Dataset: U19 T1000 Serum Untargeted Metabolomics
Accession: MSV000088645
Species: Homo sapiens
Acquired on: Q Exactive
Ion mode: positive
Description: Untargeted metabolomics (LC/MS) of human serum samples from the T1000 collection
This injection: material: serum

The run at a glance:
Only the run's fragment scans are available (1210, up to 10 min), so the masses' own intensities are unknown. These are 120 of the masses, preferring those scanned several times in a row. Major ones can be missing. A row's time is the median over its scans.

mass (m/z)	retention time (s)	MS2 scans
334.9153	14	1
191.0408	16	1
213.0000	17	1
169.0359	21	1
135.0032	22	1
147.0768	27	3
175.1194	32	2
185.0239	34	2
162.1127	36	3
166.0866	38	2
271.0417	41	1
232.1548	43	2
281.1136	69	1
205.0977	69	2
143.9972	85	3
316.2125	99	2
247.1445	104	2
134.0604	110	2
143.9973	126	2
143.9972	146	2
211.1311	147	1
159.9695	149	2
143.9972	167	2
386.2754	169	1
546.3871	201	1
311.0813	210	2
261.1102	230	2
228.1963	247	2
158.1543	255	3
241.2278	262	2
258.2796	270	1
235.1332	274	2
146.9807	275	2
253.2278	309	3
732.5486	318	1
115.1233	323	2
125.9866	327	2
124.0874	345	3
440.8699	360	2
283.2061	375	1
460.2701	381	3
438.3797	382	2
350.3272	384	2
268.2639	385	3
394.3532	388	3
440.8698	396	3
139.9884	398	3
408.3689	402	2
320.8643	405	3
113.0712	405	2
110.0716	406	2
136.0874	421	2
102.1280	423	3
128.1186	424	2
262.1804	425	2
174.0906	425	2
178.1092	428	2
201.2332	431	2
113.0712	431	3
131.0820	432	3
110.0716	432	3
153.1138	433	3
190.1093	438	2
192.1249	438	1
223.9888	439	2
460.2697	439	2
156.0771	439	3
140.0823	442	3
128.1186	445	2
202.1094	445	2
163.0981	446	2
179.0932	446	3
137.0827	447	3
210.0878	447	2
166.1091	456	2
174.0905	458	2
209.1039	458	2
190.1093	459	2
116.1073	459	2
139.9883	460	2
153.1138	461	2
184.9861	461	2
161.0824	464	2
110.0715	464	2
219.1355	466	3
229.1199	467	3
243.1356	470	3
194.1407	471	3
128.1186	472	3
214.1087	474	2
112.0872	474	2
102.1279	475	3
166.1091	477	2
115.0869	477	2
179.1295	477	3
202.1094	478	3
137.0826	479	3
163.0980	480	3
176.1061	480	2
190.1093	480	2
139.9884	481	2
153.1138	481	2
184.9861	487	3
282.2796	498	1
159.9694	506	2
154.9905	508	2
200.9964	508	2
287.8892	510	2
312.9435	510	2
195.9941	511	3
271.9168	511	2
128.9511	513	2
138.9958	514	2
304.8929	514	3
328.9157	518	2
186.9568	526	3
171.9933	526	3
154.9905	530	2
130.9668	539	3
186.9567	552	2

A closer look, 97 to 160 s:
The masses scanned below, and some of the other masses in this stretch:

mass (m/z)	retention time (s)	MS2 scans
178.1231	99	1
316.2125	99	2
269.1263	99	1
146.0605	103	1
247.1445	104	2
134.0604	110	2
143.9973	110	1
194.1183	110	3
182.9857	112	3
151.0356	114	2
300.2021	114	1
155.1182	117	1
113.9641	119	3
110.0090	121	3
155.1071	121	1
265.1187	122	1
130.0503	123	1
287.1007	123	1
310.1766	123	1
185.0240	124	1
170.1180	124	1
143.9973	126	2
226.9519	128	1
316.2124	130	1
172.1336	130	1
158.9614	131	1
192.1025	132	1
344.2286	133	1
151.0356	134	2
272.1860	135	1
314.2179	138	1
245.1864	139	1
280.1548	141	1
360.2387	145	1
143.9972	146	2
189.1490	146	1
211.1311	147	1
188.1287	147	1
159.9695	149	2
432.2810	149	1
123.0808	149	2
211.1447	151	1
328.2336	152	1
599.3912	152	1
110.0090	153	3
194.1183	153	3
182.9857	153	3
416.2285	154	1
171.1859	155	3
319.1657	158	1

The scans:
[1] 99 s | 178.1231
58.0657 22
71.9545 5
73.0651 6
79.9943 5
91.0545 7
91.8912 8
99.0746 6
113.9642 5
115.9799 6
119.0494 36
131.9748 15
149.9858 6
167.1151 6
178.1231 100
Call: C11H16NO+; most likely C11H15NO as [M+H]+. No structure assigned.

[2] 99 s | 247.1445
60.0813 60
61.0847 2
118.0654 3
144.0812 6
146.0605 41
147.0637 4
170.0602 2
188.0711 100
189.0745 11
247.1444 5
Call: [M+H]+ of Hypaphorine (C14H18N2O2); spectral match. c12ccccc1[nH]cc2CC(C(=O)[O-])[N+](C)(C)C.
Annotated peaks: 247.1444 = C14H19N2O2+ (precursor); 188.0711 = C11H10NO2+ (C3H9N lost); 170.0602 = C11H8NO+; 146.0605 = C9H8NO+ (C5H11NO lost); 144.0812 = C10H10N+ (C4H9NO2 lost); 118.0654 = C8H8N+ (piece *c1c[nH]c2ccccc12); 60.0813 = C3H10N+ protonated trimethylamine

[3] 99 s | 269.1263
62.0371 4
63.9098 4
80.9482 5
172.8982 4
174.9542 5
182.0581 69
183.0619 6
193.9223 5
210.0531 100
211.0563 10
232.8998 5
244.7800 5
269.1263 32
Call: Elutes with scan 2, and the two masses fit one molecule, C14H18N2O2, as [M+H]+ there and [M+Na]+ here. So this ion is probably C14H18N2NaO2+.
Annotated peaks: 269.1263 = C14H18N2NaO2+ (precursor); 210.0531 = C11H9NNaO2+ (C3H9N lost); 182.0581 = C10H9NNaO+ (C4H9NO lost)

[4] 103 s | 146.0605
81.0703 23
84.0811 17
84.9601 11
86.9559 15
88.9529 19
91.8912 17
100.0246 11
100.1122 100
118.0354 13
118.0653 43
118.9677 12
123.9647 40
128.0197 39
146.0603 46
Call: Ion formula probably C9H8NO+. Some main peaks are unassigned, so the spectrum may be mixed.

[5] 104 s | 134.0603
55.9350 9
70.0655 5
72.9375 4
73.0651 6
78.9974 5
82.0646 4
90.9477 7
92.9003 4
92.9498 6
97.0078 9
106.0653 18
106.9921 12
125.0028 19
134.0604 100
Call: The ion is C8H8NO+.

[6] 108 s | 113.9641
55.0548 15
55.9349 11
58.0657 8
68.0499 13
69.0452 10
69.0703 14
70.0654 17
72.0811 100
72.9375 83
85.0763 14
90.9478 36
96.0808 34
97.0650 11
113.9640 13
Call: Reads as iron adduct ion (FeC2H4NO+). This scan alone may not settle the call.

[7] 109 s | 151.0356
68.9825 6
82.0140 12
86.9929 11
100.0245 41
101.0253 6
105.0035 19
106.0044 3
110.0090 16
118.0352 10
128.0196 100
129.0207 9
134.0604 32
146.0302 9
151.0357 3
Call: Reads as magnesium adduct ion (MgC5H7N2O2+).

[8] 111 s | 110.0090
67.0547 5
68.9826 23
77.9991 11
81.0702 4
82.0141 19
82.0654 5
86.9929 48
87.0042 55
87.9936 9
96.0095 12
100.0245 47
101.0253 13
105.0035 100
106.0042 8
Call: Reads as magnesium adduct ion (MgC3H4NO2+).

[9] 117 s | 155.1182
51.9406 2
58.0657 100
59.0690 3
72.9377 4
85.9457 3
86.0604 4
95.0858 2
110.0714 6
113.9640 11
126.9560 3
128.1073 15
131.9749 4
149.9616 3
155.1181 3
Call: C8H15N2O+; most likely C8H14N2O as [M+H]+. No structure assigned.
Chance of each structure for C8H14N2O [M+H]+: N-(2-cyanopropan-2-yl)-2-methylpropanamide, CC(C)C(=O)NC(C)(C)C#N 0.09; N-(1-cyanopropyl)butanamide, CCCC(=O)NC(C#N)CC 0.07; N-(1-cyanopropyl)-2-methylpropanamide, CCC(C#N)NC(=O)C(C)C 0.06; other 0.78
Annotated peaks: 155.1181 = C8H15N2O+ (precursor); 128.1073 = C7H14NO+ (HCN lost); 86.0604 = C4H8NO+ (C4H7N lost); 58.0657 = C3H8N+ (C5H7NO lost)

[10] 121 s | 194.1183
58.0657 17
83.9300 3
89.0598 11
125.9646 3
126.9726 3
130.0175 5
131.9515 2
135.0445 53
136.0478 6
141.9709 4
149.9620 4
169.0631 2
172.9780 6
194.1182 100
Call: Ion formula probably C11H16NO2+.
Chance of each structure for C11H16NO2 [M]+: (3-carboxyphenyl)methyl-trimethylazanium, C[N+](C)(C)Cc1cccc(C(=O)O)c1 0.40; (4-carboxyphenyl)methyl-trimethylazanium, C[N+](C)(C)Cc1ccc(C(=O)O)cc1 0.05; other 0.55
Annotated peaks: 194.1182 = C11H16NO2+ (precursor); 135.0445 = C8H7O2+ (C3H9N lost); 58.0657 = C3H8N+ (C8H8O2 lost)

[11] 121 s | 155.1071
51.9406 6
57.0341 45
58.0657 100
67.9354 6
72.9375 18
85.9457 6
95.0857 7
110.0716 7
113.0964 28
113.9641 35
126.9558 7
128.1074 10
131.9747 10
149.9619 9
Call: Ion formula probably C9H15O2+. This ion alone may not settle the call. Some main peaks are unassigned, so the spectrum may be mixed.

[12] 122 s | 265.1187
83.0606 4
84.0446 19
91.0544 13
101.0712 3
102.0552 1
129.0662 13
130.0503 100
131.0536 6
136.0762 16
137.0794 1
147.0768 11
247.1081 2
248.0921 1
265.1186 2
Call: Phenylacetylglutamine, C13H16N2O4, [M+H]+, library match (level 2). SMILES NC(=O)CCC(NC(=O)Cc1ccccc1)C(=O)O.
Annotated peaks: 265.1186 = C13H17N2O4+ (precursor); 248.0921 = C13H14NO4+ (NH3 lost); 247.1081 = C13H15N2O3+ (H2O lost); 147.0768 = C5H11N2O3+ (piece *NC(CCC(N)=O)C(=O)O); 136.0762 = C8H10NO+ (piece *NC(=O)Cc1ccccc1); 130.0503 = C5H8NO3+ (piece *C(CCC(N)=O)C(=O)O); 129.0662 = C5H9N2O2+ (C8H8O2 lost); 102.0552 = C4H8NO2+ (C9H9NO2 lost); 101.0712 = C4H9N2O+ (C9H8O3 lost); 91.0544 = C7H7+ benzyl/tropylium; 84.0446 = C4H6NO+ (C9H11NO3 lost); 83.0606 = C4H7N2+ (C9H10O4 lost)

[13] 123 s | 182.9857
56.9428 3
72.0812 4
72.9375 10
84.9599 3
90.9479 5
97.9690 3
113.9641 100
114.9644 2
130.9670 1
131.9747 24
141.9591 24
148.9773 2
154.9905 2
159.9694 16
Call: Reads as inorganic or metal-containing ion.

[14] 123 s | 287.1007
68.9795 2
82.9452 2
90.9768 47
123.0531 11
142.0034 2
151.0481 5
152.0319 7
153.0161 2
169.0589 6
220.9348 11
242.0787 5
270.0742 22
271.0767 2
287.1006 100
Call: Appears at about the same time as scan 12, and together they fit one molecule, C13H16N2O4, as [M+H]+ there and [M+Na]+ here. C13H16N2O4, seen as [M+Na]+; assigned to Phenylacetylglutamine, NC(=O)CCC(NC(=O)Cc1ccccc1)C(=O)O.

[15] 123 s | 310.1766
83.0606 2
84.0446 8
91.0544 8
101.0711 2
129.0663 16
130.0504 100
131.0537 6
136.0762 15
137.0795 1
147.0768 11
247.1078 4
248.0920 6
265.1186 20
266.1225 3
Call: Ion formula probably C15H24N3O4+.
Annotated peaks: 265.1186 = C13H17N2O4+ (C2H7N lost); 247.1078 = C13H15N2O3+; 147.0768 = C5H11N2O3+ (C10H13NO lost); 136.0762 = C8H10NO+ (C7H14N2O3 lost); 130.0504 = C5H8NO3+ (C10H16N2O lost); 129.0663 = C5H9N2O2+ (C10H15NO2 lost); 91.0544 = C7H7+; 84.0446 = C4H6NO+

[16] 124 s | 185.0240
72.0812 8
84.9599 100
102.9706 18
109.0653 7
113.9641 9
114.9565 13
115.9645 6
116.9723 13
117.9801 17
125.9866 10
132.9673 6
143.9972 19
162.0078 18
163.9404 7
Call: Reads as inorganic or metal-containing ion.

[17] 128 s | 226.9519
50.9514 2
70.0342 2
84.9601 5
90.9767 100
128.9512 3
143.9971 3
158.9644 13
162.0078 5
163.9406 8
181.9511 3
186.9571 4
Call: Reads as salt cluster ion.

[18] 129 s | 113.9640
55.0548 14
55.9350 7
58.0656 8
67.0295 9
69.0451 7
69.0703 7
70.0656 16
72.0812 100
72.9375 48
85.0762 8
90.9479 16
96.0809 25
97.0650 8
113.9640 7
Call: Reads as iron adduct ion (FeC2H4NO+). This scan alone may not settle the call.

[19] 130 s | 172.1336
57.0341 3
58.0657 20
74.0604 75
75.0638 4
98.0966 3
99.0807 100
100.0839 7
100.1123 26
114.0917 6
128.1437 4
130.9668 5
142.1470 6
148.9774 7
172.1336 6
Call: C9H18NO2+; most likely C9H17NO2 as [M+H]+. No structure assigned.
Annotated peaks: 172.1336 = C9H18NO2+ (precursor); 114.0917 = C6H12NO+ (C3H6O lost); 100.1123 = C6H14N+ (C3H4O2 lost); 99.0807 = C6H11O+ (C3H7NO lost); 74.0604 = C3H8NO+ (C6H10O lost); 58.0657 = C3H8N+ (C6H10O2 lost)

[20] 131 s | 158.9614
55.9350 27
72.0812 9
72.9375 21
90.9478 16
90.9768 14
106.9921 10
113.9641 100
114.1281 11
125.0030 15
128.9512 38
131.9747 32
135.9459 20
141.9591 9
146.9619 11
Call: Reads as salt cluster ion.

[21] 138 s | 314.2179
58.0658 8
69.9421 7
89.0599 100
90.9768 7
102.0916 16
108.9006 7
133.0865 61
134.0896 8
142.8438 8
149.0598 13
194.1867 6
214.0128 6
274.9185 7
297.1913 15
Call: C13H32NO7+; most likely C13H28O7 as [M+NH4]+. No structure assigned. This scan alone may not settle the call.
Annotated peaks: 297.1913 = C13H29O7+ (NH3 lost); 149.0598 = C9H9O2+; 133.0865 = C6H13O3+; 89.0599 = C4H9O2+

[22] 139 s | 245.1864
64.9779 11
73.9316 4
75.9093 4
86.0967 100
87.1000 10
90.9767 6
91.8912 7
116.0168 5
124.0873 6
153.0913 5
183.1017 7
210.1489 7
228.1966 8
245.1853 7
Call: [M+H]+ of C12H24N2O3; probably Leucylleucine, CC(C)CC(N)C(=O)NC(CC(C)C)C(=O)O or a near isomer. Likely class: Carboxylic acids and derivatives.
Chance of each structure for C12H24N2O3 [M+H]+: Leucylleucine, CC(C)CC(N)C(=O)NC(CC(C)C)C(=O)O 0.48; H-Leu-Ile-OH, CCC(C)C(NC(=O)C(N)CC(C)C)C(=O)O 0.05; H-Ile-Leu-OH, CCC(C)C(N)C(=O)NC(CC(C)C)C(=O)O 0.04; Isoleucylisoleucine, CCC(C)C(N)C(=O)NC(C(=O)O)C(C)CC 0.03; other 0.40
Annotated peaks: 245.1853 = C12H25N2O3+ (precursor); 210.1489 = C12H20NO2+ (H2O + NH3 lost); 153.0913 = C9H13O2+; 86.0967 = C5H12N+ (C7H13NO3 lost)

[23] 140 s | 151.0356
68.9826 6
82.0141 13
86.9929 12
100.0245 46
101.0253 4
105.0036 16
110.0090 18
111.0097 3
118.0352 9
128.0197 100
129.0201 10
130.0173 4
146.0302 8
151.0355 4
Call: Reads as magnesium adduct ion (MgC5H7N2O2+).

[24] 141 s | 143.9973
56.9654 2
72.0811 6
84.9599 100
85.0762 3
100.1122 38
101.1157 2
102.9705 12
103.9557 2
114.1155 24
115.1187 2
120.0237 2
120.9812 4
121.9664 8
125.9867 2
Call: No confident formula. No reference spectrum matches.

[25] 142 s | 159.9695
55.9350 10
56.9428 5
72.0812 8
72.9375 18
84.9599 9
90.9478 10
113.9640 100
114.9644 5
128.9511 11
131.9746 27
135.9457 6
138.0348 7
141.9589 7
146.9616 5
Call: Reads as inorganic or metal-containing ion.

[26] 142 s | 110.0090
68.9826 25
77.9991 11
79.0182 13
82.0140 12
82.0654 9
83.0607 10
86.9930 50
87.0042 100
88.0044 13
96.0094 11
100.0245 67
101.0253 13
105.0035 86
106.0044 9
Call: Reads as magnesium adduct ion (MgC3H4NO2+).

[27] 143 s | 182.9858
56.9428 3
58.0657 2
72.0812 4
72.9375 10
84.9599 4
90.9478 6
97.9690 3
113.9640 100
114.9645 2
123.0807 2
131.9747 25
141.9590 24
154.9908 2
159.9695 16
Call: Reads as inorganic or metal-containing ion.

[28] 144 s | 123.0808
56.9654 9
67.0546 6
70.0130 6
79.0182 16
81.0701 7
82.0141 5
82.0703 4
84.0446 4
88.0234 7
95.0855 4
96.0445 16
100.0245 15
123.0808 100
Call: C8H11O+; most likely C8H10O as [M+H]+. No structure assigned.

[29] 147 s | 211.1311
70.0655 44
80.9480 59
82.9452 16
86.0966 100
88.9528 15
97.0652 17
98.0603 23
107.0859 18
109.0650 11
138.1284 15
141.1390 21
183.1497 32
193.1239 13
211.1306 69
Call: By mass alone: 141.1390 C8H17N2+, 138.1284 C9H16N+, 109.0650 C7H9O+, 86.0966 C5H12N+. Possible markers: 86.0966 (leucine or isoleucine immonium). No confident formula. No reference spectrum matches.

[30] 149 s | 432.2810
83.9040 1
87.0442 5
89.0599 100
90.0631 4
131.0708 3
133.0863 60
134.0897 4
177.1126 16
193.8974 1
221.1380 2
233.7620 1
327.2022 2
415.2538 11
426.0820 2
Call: Likely Nonaethylene glycol, OCCOCCOCCOCCOCCOCCOCCOCCOCCO (C18H38O10, [M+NH4]+).
Chance of each structure for C18H38O10 [M+NH4]+: Nonaethylene glycol, OCCOCCOCCOCCOCCOCCOCCOCCOCCO 0.88; other 0.12
Annotated peaks: 415.2538 = C18H39O10+ (NH3 lost); 177.1126 = C8H17O4+ (piece *CCOCCOCCOCCO); 133.0863 = C6H13O3+ (piece *CCOCCOCCO); 89.0599 = C4H9O2+ (piece *CCOCCO); 87.0442 = C4H7O2+

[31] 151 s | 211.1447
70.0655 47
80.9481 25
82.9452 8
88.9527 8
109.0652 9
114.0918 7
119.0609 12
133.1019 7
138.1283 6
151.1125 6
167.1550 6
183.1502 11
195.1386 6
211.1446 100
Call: [M+H]+ of C11H18N2O2; a weak lead is Cyclo(proline-leucine), CC(C)CC1NC(=O)C2CCCN2C1=O or something close to it.
Annotated peaks: 211.1446 = C11H19N2O2+ (precursor); 183.1502 = C10H19N2O+ (CO lost); 167.1550 = C10H19N2+ (CO2 lost); 151.1125 = C10H15O+ (CH4N2O lost); 138.1283 = C9H16N+ (C2H3NO2 lost); 133.1019 = C10H13+ (CH6N2O2 lost); 114.0918 = C6H12NO+ (C5H7NO lost); 109.0652 = C7H9O+ (C4H10N2O lost); 70.0655 = C4H8N+ (C7H11NO2 lost)

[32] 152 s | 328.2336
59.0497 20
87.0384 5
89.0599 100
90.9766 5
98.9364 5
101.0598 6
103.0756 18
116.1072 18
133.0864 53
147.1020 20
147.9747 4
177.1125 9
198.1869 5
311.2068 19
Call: [M+NH4]+ of C14H30O7; best candidate, uncertain: COCCOCCOCCOCCOCCOCCOC.
Chance of each structure for C14H30O7 [M+NH4]+: COCCOCCOCCOCCOCCOCCOC 0.59; other 0.41
Annotated peaks: 311.2068 = C14H31O7+ (NH3 lost); 177.1125 = C8H17O4+; 147.1020 = C7H15O3+; 133.0864 = C6H13O3+; 103.0756 = C5H11O2+; 101.0598 = C5H9O2+; 89.0599 = C4H9O2+; 59.0497 = C3H7O+

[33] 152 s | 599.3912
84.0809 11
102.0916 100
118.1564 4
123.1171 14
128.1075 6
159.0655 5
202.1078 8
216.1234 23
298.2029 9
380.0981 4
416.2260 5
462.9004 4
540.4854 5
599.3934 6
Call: Ranked ion formulas (unconfirmed): C31H55N2O9+, score 0.60. Under C31H55N2O9+: assigned product ions: 298.2029 C16H28NO4+, 216.1234 C10H18NO4+, 202.1078 C9H16NO4+, 159.0655 C7H11O4+, 128.1075 C7H14NO+, 123.1171 C9H15+, 102.0916 C5H12NO+, 84.0809 C5H10N+. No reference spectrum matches.

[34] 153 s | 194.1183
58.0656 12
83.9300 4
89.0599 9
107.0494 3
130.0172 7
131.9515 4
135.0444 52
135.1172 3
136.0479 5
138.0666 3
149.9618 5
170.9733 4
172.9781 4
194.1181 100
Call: Ion formula probably C11H16NO2+.
Chance of each structure for C11H16NO2 [M]+: (3-carboxyphenyl)methyl-trimethylazanium, C[N+](C)(C)Cc1cccc(C(=O)O)c1 0.40; (4-carboxyphenyl)methyl-trimethylazanium, C[N+](C)(C)Cc1ccc(C(=O)O)cc1 0.05; other 0.55
Annotated peaks: 194.1181 = C11H16NO2+ (precursor); 135.1172 = C10H15+ (CHNO2 lost); 135.0444 = C8H7O2+ (C3H9N lost); 107.0494 = C7H7O+ (C4H9NO lost); 58.0656 = C3H8N+ (C8H8O2 lost)

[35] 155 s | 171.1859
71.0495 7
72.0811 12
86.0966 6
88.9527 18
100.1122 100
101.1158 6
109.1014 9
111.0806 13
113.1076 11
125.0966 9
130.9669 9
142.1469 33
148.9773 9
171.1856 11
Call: C10H23N2+; most likely C10H22N2 as [M+H]+. No structure assigned.
Chance of each structure for C10H22N2 [M+H]+: N,N,N',N'-tetraethylethene-1,2-diamine, CCN(C=CN(CC)CC)CC 0.17; other 0.83
Annotated peaks: 171.1856 = C10H23N2+ (precursor); 113.1076 = C6H13N2+ (C4H10 lost); 100.1122 = C6H14N+ (C4H9N lost); 86.0966 = C5H12N+ (C5H11N lost); 72.0811 = C4H10N+ (C6H13N lost)

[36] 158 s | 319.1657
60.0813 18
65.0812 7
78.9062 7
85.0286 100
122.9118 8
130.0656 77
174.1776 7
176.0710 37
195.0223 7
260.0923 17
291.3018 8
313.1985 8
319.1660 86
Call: Likely C[N+](C)(C)CC(CC(=O)[O-])OC(=O)Cc1c[nH]c2ccccc12 (C17H22N2O4, [M+H]+).
Chance of each structure for C17H22N2O4 [M+H]+: C[N+](C)(C)CC(CC(=O)[O-])OC(=O)Cc1c[nH]c2ccccc12 0.70; other 0.30
Annotated peaks: 319.1660 = C17H23N2O4+ (precursor); 260.0923 = C14H14NO4+ (C3H9N lost); 176.0710 = C10H10NO2+ (piece *OC(=O)Cc1c[nH]c2ccccc12); 130.0656 = C9H8N+ indolylmethyl (quinolinium); 85.0286 = C4H5O2+ acylcarnitine marker; 60.0813 = C3H10N+ protonated trimethylamine

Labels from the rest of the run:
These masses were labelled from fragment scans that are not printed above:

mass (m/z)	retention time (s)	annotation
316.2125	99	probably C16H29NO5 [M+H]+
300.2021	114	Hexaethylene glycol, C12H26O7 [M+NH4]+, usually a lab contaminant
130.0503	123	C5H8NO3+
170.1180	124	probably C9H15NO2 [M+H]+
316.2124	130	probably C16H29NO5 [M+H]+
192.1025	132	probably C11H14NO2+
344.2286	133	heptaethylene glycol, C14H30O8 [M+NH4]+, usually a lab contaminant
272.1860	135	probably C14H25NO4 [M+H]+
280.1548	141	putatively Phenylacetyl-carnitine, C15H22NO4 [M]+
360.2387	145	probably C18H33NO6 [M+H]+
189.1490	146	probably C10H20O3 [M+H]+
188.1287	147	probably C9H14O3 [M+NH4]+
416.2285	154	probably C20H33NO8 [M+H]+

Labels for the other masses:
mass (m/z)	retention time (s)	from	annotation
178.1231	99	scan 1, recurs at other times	probably C11H15NO [M+H]+ (perhaps background, or a peak's tail)
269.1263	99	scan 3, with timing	probably [M+Na]+ of the molecule that gives 247.1445 (putatively Hypaphorine)
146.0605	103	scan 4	tentatively C9H8NO+ (the spectrum may be mixed)
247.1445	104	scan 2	putatively Hypaphorine, C14H18N2O2 [M+H]+
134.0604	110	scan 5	probably C8H8NO+
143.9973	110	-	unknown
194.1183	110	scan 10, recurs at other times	tentatively C11H16NO2+ (perhaps background, or a peak's tail)
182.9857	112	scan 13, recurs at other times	probably an inorganic or metal-containing ion (perhaps background, or a peak's tail)
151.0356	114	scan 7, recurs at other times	probably a magnesium adduct ion (perhaps background, or a peak's tail)
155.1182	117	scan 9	probably C8H14N2O [M+H]+
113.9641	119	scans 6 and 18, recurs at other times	probably an iron adduct ion (perhaps background, or a peak's tail)
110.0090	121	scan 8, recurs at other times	probably a magnesium adduct ion (perhaps background, or a peak's tail)
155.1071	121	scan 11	tentatively C9H15O2+ (the spectrum may be mixed)
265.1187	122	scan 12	putatively Phenylacetylglutamine, C13H16N2O4 [M+H]+
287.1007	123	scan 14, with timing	probably [M+Na]+ of the molecule that gives 265.1187 (putatively Phenylacetylglutamine)
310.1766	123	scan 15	tentatively C15H24N3O4+
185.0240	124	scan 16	probably an inorganic or metal-containing ion
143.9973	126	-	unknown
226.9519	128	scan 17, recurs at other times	probably a salt cluster ion (perhaps background, or a peak's tail)
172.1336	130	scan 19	probably C9H17NO2 [M+H]+
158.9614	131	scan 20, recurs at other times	probably a salt cluster ion (perhaps background, or a peak's tail)
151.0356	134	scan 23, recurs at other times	probably a magnesium adduct ion (perhaps background, or a peak's tail)
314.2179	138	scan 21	probably C13H28O7 [M+NH4]+
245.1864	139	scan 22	likely Leucylleucine or an isomer, C12H24N2O3 [M+H]+
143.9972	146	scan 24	unknown
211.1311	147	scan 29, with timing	probably [M+Na]+ of the molecule that gives 189.1490 (C10H20O3)
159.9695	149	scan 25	probably an inorganic or metal-containing ion
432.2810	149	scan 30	likely Nonaethylene glycol, C18H38O10 [M+NH4]+, usually a lab contaminant
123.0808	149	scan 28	probably C8H10O [M+H]+
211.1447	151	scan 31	tentatively Cyclo(proline-leucine) or an isomer, C11H18N2O2 [M+H]+
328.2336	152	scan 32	tentatively COCCOCCOCCOCCOCCOCCOC, C14H30O7 [M+NH4]+, usually a lab contaminant
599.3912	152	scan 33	unknown
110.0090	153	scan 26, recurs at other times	probably a magnesium adduct ion (perhaps background, or a peak's tail)
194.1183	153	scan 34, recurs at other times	tentatively C11H16NO2+ (perhaps background, or a peak's tail)
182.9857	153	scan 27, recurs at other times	probably an inorganic or metal-containing ion (perhaps background, or a peak's tail)
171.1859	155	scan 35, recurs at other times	probably C10H22N2 [M+H]+ (perhaps background, or a peak's tail)
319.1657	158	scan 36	likely C[N+](C)(C)CC(CC(=O)[O-])OC(=O)Cc1c[nH]c2ccccc12, C17H22N2O4 [M+H]+

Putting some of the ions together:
- At 104 s, 2 masses probably come from one molecule, putatively Hypaphorine (C14H18N2O2): 247.1445 [M+H]+ and 269.1263 [M+Na]+.
- At 122 s, 2 masses probably come from one molecule, putatively Phenylacetylglutamine (C13H16N2O4): 265.1187 [M+H]+ and 287.1007 [M+Na]+.
- At 146 s, 2 masses probably come from one molecule, C10H20O3: 189.1490 [M+H]+ and 211.1311 [M+Na]+.